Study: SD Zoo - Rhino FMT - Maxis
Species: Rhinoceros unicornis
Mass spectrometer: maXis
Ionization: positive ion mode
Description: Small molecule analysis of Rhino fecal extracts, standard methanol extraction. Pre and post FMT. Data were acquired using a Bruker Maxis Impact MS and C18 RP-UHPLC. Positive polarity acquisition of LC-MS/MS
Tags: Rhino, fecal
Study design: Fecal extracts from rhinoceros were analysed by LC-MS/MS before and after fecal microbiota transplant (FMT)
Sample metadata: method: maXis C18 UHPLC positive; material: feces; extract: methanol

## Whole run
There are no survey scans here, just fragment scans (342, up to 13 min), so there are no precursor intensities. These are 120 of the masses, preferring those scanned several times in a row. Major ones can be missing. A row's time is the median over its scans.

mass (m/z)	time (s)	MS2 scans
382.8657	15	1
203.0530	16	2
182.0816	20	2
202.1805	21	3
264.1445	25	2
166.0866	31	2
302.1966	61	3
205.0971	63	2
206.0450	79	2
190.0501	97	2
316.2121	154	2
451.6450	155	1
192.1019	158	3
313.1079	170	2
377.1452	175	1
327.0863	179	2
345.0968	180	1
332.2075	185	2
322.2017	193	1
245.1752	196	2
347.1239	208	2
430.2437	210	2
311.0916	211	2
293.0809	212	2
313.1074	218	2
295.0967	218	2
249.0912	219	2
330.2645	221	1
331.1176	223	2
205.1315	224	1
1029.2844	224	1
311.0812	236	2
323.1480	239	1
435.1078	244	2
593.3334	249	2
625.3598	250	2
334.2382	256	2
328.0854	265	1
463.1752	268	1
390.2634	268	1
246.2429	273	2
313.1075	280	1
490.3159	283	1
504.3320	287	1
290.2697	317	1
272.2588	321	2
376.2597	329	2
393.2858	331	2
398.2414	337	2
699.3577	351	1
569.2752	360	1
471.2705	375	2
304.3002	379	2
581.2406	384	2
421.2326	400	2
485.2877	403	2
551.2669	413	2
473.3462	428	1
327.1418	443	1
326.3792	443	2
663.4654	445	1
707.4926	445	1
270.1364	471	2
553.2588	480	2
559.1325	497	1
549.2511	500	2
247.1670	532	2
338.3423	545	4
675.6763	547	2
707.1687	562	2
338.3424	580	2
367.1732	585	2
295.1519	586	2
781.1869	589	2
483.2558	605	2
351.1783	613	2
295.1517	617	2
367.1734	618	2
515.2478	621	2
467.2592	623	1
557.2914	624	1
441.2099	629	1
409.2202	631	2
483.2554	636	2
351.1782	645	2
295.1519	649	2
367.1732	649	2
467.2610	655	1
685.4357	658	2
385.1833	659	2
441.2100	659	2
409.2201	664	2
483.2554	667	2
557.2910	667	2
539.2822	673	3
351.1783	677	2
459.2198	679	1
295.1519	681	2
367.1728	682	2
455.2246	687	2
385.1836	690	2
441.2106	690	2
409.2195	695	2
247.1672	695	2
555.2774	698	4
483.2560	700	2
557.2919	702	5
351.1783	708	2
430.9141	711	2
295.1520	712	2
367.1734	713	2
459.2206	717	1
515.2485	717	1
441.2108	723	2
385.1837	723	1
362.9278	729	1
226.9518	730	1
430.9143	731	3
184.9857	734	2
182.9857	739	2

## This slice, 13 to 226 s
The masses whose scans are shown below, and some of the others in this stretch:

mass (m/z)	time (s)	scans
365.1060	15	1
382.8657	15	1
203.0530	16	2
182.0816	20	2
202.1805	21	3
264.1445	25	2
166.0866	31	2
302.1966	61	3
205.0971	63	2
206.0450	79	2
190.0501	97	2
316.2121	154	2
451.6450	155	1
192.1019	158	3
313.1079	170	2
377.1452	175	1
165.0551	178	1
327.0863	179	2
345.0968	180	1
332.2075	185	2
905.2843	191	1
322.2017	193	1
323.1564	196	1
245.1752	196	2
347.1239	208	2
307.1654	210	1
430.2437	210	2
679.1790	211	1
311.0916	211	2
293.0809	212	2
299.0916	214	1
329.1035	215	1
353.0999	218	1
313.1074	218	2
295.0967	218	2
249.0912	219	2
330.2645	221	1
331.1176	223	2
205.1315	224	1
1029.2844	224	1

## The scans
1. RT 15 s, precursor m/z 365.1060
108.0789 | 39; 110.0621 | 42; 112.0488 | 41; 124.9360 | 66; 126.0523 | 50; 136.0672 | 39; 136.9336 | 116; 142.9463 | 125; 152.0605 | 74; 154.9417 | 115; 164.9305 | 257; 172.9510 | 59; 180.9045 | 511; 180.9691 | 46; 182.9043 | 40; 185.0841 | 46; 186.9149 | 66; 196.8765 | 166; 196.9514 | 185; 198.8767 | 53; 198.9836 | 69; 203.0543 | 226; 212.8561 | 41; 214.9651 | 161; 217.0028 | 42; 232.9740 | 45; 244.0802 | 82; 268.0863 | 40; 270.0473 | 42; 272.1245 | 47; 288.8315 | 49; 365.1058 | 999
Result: Tentative composition C12H22NaO11+. Some main peaks are unassigned, so the spectrum may be mixed.

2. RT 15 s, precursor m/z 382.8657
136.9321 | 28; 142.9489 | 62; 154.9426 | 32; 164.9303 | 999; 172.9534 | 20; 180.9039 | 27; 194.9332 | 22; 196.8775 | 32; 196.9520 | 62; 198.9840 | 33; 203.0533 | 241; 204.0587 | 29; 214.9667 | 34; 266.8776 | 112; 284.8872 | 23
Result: Reads as inorganic or metal-containing ion.

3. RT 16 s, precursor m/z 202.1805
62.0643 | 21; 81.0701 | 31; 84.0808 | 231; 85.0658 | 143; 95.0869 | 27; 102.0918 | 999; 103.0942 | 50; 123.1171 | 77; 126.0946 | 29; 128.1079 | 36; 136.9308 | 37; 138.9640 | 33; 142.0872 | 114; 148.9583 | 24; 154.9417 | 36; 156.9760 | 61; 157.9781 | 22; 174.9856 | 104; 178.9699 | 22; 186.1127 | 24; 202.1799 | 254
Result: [M+H]+ of C11H23NO2; best candidate, uncertain: 4-Hydroxy-1-(2-hydroxyethyl)-2,2,6,6-tetramethylpiperidine, CC1(C)CC(O)CC(C)(C)N1CCO.
Ranked candidates for C11H23NO2 [M+H]+:
  51% 4-Hydroxy-1-(2-hydroxyethyl)-2,2,6,6-tetramethylpiperidine, CC1(C)CC(O)CC(C)(C)N1CCO
  3% 1-(2-hydroxyethyl)-2,2,5,5-tetramethylpiperidin-4-ol, CC1(C)CN(CCO)C(C)(C)CC1O
  46% something else
Peak assignments:
  84.0808: C5H10N+
  85.0658: C5H9O+
  102.0918: C5H12NO+
  123.1171: C9H15+
  202.1799: C11H24NO2+ (precursor)

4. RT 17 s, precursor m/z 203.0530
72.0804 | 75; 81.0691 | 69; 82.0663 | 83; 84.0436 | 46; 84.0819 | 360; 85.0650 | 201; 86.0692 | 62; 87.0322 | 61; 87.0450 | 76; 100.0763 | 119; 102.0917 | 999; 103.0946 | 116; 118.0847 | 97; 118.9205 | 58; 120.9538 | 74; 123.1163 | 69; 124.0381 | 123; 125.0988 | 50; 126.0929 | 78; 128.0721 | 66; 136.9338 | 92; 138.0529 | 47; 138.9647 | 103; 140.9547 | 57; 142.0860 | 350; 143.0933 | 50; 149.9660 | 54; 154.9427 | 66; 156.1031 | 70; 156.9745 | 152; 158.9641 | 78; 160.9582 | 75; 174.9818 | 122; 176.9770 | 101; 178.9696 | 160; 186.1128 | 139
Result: Reads as inorganic or metal-containing ion. This scan alone may not settle the call.

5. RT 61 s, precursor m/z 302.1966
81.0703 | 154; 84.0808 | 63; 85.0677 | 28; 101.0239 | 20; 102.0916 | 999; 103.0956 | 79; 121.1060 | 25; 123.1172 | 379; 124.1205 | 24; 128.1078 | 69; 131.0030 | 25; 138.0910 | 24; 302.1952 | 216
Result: [M+H]+ of C15H27NO5; best candidate, uncertain: CC1(C)CC(OC(=O)CCC(=O)O)CC(C)(C)N1CCO.
Ranked candidates for C15H27NO5 [M+H]+:
  66% CC1(C)CC(OC(=O)CCC(=O)O)CC(C)(C)N1CCO
  5% CC1(C)CC(O)CC(C)(C)N1CCOC(=O)CCC(=O)O
  4% CCON1C(C)(C)CC(OC(=O)CCC(=O)O)CC1(C)C
  3% CC(O)N1C(C)(C)CC(OC(=O)CCC(=O)O)CC1(C)C
  22% something else
Peak assignments:
  81.0703: C6H9+
  84.0808: C5H10N+
  102.0916: C5H12NO+
  123.1172: C9H15+
  128.1078: C7H14NO+
  302.1952: C15H28NO5+ (precursor)

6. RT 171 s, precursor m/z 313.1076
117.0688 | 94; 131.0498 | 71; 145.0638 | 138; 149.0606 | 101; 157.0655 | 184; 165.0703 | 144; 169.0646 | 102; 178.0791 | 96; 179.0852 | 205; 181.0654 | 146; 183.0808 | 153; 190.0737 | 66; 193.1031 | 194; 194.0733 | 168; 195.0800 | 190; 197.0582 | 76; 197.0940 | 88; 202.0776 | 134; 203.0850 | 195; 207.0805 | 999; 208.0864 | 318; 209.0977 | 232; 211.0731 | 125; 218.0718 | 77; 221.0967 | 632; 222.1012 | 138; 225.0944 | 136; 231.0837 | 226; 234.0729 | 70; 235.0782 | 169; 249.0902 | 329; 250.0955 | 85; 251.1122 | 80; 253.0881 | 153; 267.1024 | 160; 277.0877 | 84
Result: Likely formula C18H16O5 ([M+H]+, ion C18H17O5+).
Peak assignments:
  131.0498: C9H7O+
  149.0606: C9H9O2+
  157.0655: C11H9O+
  165.0703: C13H9+
  169.0646: C12H9O+
  179.0852: C14H11+
  181.0654: C13H9O+
  183.0808: C13H11O+
  194.0733: C14H10O+•
  195.0800: C14H11O+
  202.0776: C16H10+•
  203.0850: C16H11+
  207.0805: C15H11O+
  221.0967: C16H13O+ loss of C2H4O4
  267.1024: C17H15O3+ loss of CH2O2
  277.0877: C18H13O3+ loss of 2 H2O

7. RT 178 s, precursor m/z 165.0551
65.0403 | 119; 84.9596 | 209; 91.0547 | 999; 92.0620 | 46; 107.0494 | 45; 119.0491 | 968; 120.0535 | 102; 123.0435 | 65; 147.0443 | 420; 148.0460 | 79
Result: Composition C9H9O3+; not identified further. Class: Cinnamic acids and derivatives.
Peak assignments:
  91.0547: C7H7+ loss of C2H2O3
  107.0494: C7H7O+ loss of C2H2O2
  119.0491: C8H7O+ loss of CH2O2
  147.0443: C9H7O2+ loss of H2O

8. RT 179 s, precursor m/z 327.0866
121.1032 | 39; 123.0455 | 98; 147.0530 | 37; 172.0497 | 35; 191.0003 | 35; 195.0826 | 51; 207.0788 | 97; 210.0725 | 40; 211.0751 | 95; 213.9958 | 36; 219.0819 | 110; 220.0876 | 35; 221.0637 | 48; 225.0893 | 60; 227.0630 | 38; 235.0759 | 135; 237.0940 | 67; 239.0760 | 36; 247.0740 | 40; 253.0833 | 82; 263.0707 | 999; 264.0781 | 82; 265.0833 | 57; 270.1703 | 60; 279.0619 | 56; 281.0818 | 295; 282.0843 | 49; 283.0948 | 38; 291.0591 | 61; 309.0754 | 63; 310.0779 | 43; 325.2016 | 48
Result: Likely formula C18H14O6 ([M+H]+, ion C18H15O6+). This scan alone may not settle the call.
Peak assignments:
  211.0751: C14H11O2+
  235.0759: C16H11O2+ loss of C2H4O4
  263.0707: C17H11O3+ loss of CH2O2 + H2O
  281.0818: C17H13O4+ loss of CH2O2
  309.0754: C18H13O5+ loss of H2O

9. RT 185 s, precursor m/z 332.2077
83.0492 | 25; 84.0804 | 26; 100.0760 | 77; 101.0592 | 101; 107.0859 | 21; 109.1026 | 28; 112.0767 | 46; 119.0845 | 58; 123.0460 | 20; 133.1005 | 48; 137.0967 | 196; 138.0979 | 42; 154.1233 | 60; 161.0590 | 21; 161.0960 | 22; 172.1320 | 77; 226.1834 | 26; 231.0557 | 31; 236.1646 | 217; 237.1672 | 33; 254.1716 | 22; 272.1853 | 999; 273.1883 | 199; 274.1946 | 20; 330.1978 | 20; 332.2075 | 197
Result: Likely formula C16H29NO6 ([M+H]+, ion C16H30NO6+).
Peak assignments:
  100.0760: C5H10NO+
  101.0592: C5H9O2+
  112.0767: C6H10NO+
  133.1005: C10H13+
  137.0967: C9H13O+
  154.1233: C9H16NO+
  236.1646: C14H22NO2+
  272.1853: C14H26NO4+ loss of C2H4O2
  332.2075: C16H30NO6+ (precursor)

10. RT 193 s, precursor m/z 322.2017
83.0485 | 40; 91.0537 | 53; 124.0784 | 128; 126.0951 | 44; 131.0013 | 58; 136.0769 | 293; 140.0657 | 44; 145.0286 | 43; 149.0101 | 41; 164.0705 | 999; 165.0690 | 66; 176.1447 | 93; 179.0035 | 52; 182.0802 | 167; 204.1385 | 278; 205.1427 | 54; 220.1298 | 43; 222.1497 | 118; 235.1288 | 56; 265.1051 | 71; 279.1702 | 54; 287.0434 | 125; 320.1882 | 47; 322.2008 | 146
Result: Tentative composition C18H28NO4+. This scan alone may not settle the call.
Peak assignments:
  83.0485: C5H7O+
  91.0537: C7H7+
  136.0769: C8H10NO+
  145.0286: C9H5O2+
  164.0705: C9H10NO2+
  176.1447: C12H18N+
  204.1385: C13H18NO+
  222.1497: C13H20NO2+
  322.2008: C18H28NO4+ (precursor)

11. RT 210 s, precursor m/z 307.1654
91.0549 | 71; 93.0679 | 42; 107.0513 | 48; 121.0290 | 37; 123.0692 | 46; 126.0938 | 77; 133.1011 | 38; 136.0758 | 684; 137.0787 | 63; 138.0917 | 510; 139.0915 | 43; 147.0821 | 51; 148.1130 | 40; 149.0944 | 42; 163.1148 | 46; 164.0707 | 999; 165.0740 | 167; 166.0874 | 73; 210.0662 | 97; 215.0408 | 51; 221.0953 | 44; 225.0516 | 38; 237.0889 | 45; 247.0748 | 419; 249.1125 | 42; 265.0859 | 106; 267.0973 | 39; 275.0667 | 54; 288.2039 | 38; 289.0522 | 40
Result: Composition C16H23N2O4+; not identified further. This scan alone may not settle the call.
Peak assignments:
  91.0549: C7H7+
  136.0758: C8H10NO+
  138.0917: C8H12NO+
  148.1130: C10H14N+
  164.0707: C9H10NO2+
  166.0874: C9H12NO2+
  249.1125: C14H17O4+ loss of C2H6N2

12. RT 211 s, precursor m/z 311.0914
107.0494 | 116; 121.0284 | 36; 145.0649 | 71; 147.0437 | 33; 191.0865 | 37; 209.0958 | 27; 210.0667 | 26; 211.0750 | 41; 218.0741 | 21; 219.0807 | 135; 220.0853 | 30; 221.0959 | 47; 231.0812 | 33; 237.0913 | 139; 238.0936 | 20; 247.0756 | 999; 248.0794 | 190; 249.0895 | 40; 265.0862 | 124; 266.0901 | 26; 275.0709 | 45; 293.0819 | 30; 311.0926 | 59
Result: Composition C18H15O5+; not identified further.
Peak assignments:
  107.0494: C7H7O+
  145.0649: C10H9O+
  211.0750: C14H11O2+
  219.0807: C16H11O+ loss of C2H4O4
  221.0959: C16H13O+ loss of C2H2O4
  237.0913: C16H13O2+ loss of C2H2O3
  247.0756: C17H11O2+ loss of CH2O2 + H2O
  265.0862: C17H13O3+ loss of CH2O2
  275.0709: C18H11O3+ loss of 2 H2O
  311.0926: C18H15O5+ (precursor)

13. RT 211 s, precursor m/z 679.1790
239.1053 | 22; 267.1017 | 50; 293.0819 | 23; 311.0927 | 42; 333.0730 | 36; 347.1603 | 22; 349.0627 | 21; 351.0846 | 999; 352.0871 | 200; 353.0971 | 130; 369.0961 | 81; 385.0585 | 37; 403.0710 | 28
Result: Tentative composition C36H32NaO12+.
Peak assignments:
  267.1017: C17H15O3+
  311.0927: C18H15O5+
  351.0846: C18H16NaO6+

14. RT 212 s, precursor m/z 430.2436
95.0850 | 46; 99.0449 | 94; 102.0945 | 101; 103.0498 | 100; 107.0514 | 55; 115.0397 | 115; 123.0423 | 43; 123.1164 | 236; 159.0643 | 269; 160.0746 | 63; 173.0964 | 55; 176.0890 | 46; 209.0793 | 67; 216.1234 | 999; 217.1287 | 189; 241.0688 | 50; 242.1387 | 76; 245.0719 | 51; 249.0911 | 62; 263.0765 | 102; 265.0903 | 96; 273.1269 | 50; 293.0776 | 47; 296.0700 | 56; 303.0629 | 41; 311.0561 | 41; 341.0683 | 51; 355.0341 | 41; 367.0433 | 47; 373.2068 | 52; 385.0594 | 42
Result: Tentative composition C21H36NO8+. This scan alone may not settle the call.
Peak assignments:
  95.0850: C7H11+
  99.0449: C5H7O2+
  115.0397: C5H7O3+
  123.1164: C9H15+
  173.0964: C12H13O+
  216.1234: C10H18NO4+
  242.1387: C12H20NO4+
  263.0765: C10H15O8+

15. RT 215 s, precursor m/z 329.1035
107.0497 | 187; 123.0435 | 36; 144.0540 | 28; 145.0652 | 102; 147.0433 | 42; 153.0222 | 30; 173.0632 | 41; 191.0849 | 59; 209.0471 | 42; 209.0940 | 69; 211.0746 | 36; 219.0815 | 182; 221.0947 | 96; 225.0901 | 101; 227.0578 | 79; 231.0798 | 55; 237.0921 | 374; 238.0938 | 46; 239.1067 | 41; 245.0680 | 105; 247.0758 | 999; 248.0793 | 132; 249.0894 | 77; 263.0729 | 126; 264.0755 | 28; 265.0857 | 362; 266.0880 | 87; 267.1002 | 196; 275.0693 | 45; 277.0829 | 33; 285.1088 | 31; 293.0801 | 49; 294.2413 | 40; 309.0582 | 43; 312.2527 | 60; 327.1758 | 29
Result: Composition C18H17O6+; not identified further. Another ion of the same compound would help confirm this.
Peak assignments:
  107.0497: C7H7O+
  145.0652: C10H9O+
  219.0815: C16H11O+
  237.0921: C16H13O2+ loss of C2H4O4
  239.1067: C16H15O2+ loss of C2H2O4
  247.0758: C17H11O2+
  265.0857: C17H13O3+ loss of CH2O2 + H2O
  293.0801: C18H13O4+ loss of 2 H2O

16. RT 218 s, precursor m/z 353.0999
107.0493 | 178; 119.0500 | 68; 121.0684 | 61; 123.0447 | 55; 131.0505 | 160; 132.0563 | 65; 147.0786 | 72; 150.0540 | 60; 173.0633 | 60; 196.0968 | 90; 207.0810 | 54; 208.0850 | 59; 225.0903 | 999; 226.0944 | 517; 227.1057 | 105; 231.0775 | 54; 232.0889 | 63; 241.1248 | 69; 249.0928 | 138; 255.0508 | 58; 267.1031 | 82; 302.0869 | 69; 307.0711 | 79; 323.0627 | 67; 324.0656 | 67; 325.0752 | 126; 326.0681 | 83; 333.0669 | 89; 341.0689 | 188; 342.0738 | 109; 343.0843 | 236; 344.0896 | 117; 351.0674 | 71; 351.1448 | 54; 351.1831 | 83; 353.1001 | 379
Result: Tentative composition C18H18NaO6+. Another ion of the same compound would help confirm this.

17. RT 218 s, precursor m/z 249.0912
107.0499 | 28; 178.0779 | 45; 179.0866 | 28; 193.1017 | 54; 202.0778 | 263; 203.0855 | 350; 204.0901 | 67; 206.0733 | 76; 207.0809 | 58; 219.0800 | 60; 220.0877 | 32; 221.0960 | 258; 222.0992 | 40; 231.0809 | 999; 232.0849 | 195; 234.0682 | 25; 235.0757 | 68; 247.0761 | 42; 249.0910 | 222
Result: Composition C17H13O2+; not identified further.
Peak assignments:
  193.1017: C15H13+ loss of C2O2
  202.0778: C16H10+•
  203.0855: C16H11+ loss of CH2O2
  207.0809: C15H11O+ loss of C2H2O
  219.0800: C16H11O+ loss of CH2O
  221.0960: C16H13O+ loss of CO
  231.0809: C17H11O+ loss of H2O
  235.0757: C16H11O2+ loss of CH2
  249.0910: C17H13O2+ (precursor)

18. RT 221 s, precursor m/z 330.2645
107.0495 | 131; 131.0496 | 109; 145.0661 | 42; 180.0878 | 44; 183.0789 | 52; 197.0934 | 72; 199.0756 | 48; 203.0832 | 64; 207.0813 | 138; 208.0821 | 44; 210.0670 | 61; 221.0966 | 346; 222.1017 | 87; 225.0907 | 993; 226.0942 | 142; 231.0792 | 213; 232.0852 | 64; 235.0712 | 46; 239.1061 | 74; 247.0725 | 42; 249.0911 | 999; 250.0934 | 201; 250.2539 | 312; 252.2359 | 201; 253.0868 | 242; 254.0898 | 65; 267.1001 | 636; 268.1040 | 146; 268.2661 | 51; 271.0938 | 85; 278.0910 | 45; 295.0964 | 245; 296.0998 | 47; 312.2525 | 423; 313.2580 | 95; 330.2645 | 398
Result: Tentative composition C18H36NO4+. Some main peaks are unassigned, so the spectrum may be mixed.

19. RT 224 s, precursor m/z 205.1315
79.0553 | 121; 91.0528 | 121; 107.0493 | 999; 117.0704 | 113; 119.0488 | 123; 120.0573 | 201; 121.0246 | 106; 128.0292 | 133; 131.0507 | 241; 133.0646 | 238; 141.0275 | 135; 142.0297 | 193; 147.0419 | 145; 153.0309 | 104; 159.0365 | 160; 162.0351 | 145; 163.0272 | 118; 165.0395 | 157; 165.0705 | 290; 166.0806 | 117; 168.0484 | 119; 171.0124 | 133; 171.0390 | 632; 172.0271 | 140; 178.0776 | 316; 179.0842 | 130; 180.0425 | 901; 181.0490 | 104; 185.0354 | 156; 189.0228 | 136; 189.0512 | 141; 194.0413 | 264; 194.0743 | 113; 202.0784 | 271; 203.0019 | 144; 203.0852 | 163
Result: Tentative composition C10H18N2NaO+. Another ion of the same compound would help confirm this. Some main peaks are unassigned, so the spectrum may be mixed.

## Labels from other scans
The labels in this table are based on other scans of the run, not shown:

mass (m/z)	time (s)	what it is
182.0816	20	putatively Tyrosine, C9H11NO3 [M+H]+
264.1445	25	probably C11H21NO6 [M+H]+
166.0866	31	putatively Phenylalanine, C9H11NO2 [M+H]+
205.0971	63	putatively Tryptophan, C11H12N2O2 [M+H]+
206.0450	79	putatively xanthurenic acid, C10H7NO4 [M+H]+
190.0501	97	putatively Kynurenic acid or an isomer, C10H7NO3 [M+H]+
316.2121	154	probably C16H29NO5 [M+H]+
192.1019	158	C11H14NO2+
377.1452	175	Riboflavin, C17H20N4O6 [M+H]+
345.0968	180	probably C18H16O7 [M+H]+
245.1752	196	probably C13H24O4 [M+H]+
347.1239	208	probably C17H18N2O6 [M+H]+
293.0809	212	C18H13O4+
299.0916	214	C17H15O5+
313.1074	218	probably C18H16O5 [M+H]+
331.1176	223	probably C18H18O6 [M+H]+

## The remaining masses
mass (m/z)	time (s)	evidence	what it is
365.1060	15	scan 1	tentatively C12H22NaO11+ (the spectrum may be mixed)
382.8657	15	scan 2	probably an inorganic or metal-containing ion
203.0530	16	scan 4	probably an inorganic or metal-containing ion
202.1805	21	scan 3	tentatively 4-Hydroxy-1-(2-hydroxyethyl)-2,2,6,6-tetramethylpiperidine, C11H23NO2 [M+H]+, usually a lab contaminant
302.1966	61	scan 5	tentatively CC1(C)CC(OC(=O)CCC(=O)O)CC(C)(C)N1CCO, C15H27NO5 [M+H]+, usually a lab contaminant
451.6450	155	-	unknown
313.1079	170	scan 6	probably C18H16O5 [M+H]+
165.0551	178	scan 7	C9H9O3+
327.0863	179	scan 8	probably C18H14O6 [M+H]+
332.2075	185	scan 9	probably C16H29NO6 [M+H]+
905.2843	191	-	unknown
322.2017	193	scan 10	tentatively C18H28NO4+
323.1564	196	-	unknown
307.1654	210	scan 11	probably C16H23N2O4+
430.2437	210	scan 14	tentatively C21H36NO8+
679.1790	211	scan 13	tentatively C36H32NaO12+
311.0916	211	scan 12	C18H15O5+
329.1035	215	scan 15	probably C18H17O6+
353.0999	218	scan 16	tentatively C18H18NaO6+
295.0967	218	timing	probably [M+H-H2O]+ of the molecule that gives 313.1074 (C18H16O5)
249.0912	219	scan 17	C17H13O2+
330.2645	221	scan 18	tentatively C18H36NO4+ (the spectrum may be mixed)
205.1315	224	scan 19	tentatively C10H18N2NaO+ (the spectrum may be mixed)
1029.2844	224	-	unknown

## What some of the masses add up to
- At 218 s, 2 masses probably come from one molecule, C18H16O5: 313.1074 [M+H]+ and 295.0967 [M+H-H2O]+.